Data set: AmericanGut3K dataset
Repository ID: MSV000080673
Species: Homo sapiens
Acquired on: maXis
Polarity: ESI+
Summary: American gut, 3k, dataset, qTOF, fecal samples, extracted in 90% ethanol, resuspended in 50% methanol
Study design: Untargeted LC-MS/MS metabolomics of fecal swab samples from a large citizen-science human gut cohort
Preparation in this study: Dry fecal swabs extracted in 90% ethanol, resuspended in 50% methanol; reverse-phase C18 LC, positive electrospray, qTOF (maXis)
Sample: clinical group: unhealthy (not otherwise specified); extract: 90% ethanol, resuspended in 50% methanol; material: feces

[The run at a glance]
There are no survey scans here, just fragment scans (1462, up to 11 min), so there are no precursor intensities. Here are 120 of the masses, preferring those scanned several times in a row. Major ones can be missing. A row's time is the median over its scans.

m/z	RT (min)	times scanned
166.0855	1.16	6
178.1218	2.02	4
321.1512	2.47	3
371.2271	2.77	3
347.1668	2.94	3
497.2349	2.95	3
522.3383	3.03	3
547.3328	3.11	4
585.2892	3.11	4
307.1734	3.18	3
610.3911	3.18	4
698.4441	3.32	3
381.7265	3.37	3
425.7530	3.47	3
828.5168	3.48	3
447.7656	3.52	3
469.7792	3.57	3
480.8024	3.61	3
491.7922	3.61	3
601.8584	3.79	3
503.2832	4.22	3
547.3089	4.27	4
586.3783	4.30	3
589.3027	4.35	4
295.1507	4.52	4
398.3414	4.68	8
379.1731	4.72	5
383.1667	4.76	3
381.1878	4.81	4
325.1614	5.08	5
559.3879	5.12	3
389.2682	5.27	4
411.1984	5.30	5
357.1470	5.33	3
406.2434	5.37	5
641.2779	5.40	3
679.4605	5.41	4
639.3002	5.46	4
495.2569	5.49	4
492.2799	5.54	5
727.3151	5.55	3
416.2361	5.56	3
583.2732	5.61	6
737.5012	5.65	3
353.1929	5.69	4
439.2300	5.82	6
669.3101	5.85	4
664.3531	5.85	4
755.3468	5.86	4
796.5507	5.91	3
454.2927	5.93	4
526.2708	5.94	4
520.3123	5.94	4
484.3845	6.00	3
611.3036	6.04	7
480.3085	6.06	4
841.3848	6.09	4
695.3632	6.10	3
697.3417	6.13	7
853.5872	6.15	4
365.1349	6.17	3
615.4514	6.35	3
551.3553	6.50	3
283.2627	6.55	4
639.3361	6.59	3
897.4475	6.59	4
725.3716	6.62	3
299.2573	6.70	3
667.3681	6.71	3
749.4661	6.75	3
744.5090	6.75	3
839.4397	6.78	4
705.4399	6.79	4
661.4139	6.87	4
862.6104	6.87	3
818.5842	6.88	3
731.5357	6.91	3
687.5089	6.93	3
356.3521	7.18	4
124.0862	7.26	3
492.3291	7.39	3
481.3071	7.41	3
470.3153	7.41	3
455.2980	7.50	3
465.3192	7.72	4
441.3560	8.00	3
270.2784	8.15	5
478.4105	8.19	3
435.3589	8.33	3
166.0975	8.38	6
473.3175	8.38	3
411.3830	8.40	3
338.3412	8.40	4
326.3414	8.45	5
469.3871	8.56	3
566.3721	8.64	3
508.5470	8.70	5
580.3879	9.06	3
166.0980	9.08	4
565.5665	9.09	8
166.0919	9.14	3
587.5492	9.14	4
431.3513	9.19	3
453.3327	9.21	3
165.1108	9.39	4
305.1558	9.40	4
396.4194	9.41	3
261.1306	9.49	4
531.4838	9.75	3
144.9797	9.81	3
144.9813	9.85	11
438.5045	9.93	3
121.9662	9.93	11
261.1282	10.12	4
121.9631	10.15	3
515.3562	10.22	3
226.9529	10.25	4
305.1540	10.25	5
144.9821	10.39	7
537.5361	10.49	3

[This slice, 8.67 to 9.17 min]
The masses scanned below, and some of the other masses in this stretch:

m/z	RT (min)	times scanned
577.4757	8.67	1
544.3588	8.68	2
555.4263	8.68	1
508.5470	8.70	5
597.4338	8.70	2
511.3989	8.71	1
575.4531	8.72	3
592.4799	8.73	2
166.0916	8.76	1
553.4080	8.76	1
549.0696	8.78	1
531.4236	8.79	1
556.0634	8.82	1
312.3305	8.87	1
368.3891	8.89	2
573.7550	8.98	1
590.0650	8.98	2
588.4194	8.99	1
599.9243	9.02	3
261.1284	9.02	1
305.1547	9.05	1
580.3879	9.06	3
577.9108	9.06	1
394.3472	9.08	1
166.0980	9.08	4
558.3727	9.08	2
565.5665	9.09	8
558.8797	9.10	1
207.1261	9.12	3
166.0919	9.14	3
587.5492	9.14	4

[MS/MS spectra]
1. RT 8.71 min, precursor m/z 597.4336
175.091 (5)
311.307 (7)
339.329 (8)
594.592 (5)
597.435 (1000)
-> Tentative composition C32H62NaO8+. Another ion of the same compound would help confirm this.

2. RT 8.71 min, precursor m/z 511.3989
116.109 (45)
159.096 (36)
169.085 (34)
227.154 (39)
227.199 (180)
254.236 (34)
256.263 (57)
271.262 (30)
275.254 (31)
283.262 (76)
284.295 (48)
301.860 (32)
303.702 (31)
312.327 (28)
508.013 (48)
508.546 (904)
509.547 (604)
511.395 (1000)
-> Tentative composition C28H56NaO6+. This scan alone may not settle the call. Some main peaks are unassigned, so the spectrum may be mixed.

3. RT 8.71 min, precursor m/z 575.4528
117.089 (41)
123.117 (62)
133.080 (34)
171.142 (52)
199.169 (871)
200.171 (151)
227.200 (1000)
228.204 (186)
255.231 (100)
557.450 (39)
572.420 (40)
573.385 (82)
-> Tentative composition C32H63O8+. This scan alone may not settle the call. Confidence 0.82.
Fragment ions: 123.117 C9H15+; 199.169 C12H23O2+; 227.200 C14H27O2+; 255.231 C16H31O2+

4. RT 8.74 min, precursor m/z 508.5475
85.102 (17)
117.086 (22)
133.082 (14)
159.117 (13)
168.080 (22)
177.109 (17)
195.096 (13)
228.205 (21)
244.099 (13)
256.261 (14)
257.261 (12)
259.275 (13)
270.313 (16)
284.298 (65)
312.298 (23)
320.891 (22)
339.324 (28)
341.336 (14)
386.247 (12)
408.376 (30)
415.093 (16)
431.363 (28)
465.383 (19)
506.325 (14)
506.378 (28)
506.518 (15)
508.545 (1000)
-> Tentative composition C34H70NO+. This scan alone may not settle the call.

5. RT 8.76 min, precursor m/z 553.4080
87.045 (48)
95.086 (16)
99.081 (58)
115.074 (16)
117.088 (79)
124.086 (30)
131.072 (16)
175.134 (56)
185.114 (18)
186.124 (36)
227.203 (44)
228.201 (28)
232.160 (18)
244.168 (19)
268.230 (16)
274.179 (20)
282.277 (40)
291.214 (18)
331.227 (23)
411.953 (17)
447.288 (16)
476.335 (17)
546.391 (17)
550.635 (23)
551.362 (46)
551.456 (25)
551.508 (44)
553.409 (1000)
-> Tentative composition C30H58NaO7+. Another ion of the same compound would help confirm this.

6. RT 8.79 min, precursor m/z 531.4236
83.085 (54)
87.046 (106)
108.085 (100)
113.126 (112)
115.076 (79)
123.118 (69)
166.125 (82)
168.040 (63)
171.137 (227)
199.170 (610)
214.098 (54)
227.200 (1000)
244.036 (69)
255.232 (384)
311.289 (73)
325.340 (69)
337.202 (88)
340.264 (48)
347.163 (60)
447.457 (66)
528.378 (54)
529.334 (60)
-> Ion formula C30H59O7+; adduct and structure open. This scan alone may not settle the call. Confidence 0.93.
Fragment ions: 83.085 C6H11+; 171.137 C10H19O2+; 199.170 C12H23O2+; 227.200 C14H27O2+; 255.232 C16H31O2+

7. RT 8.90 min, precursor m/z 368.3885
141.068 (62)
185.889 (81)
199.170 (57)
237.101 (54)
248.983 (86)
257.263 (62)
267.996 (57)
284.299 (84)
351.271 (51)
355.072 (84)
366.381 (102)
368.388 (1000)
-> Tentative composition C24H50NO+. This scan alone may not settle the call.

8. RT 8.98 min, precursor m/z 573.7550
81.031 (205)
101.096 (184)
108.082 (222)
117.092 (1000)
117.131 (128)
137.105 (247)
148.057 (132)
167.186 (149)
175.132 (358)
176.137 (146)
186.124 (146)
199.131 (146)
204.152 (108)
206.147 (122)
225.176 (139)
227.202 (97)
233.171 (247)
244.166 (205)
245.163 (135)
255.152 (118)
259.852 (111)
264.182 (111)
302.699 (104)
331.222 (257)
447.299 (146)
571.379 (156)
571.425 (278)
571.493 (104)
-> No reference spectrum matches. No formula scored well. By mass alone: 117.092 C6H13O2+.

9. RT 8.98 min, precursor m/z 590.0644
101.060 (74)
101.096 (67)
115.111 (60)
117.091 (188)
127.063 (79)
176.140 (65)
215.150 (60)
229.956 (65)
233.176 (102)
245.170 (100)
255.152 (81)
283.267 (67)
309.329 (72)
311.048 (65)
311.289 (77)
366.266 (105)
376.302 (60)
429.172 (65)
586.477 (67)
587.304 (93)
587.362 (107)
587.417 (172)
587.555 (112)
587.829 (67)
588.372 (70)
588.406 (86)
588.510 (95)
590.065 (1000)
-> Reads as inorganic or metal-containing ion. This scan alone may not settle the call. Confidence 0.76.

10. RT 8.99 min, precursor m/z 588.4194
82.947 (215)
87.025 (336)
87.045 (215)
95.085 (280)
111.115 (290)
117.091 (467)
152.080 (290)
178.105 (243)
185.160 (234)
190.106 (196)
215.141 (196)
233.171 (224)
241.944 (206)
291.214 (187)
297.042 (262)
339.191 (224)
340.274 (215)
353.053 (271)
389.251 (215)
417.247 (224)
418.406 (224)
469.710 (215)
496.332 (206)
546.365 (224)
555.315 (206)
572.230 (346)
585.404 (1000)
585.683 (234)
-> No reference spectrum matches. No formula scored well. By mass alone: 117.091 C6H13O2+, 95.085 C7H11+, 87.045 C4H7O2+.

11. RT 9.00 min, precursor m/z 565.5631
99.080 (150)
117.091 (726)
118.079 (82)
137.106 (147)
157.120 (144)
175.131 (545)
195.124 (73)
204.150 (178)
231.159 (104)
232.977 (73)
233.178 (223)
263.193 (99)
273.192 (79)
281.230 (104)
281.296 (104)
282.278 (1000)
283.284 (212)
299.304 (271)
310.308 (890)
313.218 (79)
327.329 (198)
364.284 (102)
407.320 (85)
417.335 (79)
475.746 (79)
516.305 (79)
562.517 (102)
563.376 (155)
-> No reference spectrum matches. Ranked ion formulas (unconfirmed): C36H73N2O2+, score 0.08. By mass alone: 117.091 C6H13O2+.

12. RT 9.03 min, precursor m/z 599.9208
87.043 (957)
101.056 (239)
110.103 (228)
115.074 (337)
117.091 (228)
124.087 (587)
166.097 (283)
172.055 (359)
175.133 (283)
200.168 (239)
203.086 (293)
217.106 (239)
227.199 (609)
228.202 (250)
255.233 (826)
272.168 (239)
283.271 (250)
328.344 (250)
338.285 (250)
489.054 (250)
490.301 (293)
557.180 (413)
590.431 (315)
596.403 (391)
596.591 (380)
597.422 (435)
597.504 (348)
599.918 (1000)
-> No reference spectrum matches. No formula scored well. By mass alone: 117.091 C6H13O2+, 87.043 C4H7O2+.

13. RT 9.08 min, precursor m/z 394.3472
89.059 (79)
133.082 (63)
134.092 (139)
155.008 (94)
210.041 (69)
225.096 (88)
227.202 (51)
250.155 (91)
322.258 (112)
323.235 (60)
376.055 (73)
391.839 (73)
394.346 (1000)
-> Tentative composition C28H44N+.

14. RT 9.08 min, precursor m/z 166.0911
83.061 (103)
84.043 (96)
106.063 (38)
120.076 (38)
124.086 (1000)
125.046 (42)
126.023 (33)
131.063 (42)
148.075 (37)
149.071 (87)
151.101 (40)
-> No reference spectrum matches. No formula scored well.

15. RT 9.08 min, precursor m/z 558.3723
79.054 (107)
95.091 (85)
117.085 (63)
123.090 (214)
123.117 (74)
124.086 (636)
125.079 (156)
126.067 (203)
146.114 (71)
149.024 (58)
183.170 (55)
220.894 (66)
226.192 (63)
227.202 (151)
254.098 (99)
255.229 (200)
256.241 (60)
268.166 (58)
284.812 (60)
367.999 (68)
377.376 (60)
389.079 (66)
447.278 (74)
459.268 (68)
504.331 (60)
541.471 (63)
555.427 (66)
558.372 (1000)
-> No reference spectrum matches. No formula scored well. By mass alone: 124.086 C6H10N3+, 123.117 C9H15+, 79.054 C6H7+.

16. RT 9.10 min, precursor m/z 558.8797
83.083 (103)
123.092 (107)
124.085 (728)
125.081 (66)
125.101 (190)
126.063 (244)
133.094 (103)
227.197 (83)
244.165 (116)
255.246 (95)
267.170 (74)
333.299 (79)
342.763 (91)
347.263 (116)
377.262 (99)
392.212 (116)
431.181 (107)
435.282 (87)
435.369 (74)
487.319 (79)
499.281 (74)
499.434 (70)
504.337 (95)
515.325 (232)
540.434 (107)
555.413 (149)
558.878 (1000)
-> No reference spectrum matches. No formula scored well. By mass alone: 125.081 C5H9N4+, 123.092 C7H11N2+.

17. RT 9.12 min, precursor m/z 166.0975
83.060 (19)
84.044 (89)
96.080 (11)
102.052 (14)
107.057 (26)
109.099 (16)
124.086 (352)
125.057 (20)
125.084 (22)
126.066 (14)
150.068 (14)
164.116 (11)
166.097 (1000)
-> Ion C8H12N3O+, likely [M+H]+ of C8H11N3O; structure open. Confidence 0.86. Class: Organonitrogen compounds. This scan alone may not settle the call.
Fragment ions: 83.060 C4H7N2+ loss of C4H5NO; 84.044 C4H6NO+ loss of C4H6N2; 124.086 C6H10N3+ loss of C2H2O; 166.097 precursor
Ranked candidates for C8H11N3O [M+H]+: N-(2,5-dimethylpyrimidin-4-yl)acetamide, CC(=O)Nc1nc(C)ncc1C (in silico) (0.06); N-(2,6-dimethylpyrimidin-4-yl)acetamide, CC(=O)Nc1cc(C)nc(C)n1 (in silico) (0.05); N-(4,6-dimethylpyrimidin-2-yl)acetamide, CC(=O)Nc1nc(C)cc(C)n1 (0.05); something else (0.84)

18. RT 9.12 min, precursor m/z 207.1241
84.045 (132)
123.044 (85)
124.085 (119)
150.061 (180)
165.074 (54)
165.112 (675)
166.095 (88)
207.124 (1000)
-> Ion formula C10H15N4O+; adduct and structure open. This scan alone may not settle the call.

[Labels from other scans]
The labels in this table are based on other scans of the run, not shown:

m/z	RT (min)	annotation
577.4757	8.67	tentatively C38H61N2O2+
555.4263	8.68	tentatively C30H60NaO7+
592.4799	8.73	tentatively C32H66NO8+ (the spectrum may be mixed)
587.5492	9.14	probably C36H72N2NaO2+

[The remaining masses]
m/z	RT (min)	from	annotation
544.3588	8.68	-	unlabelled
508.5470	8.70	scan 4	tentatively C34H70NO+
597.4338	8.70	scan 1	tentatively C32H62NaO8+
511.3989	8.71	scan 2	tentatively C28H56NaO6+ (the spectrum may be mixed)
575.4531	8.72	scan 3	tentatively C32H63O8+
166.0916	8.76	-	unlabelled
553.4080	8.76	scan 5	tentatively C30H58NaO7+
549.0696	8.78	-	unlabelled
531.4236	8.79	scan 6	probably C30H59O7+
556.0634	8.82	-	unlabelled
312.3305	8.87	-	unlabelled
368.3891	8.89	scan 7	tentatively C24H50NO+
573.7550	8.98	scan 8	unlabelled
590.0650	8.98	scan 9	probably an inorganic or metal-containing ion
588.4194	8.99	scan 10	unlabelled
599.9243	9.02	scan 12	unlabelled
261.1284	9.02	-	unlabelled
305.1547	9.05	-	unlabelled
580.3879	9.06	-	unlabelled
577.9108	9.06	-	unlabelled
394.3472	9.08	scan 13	tentatively C28H44N+
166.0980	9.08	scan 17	probably C8H11N3O [M+H]+
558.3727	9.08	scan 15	unlabelled
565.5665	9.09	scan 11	unlabelled
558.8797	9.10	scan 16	unlabelled
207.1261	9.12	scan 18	probably C10H15N4O+
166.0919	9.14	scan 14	unlabelled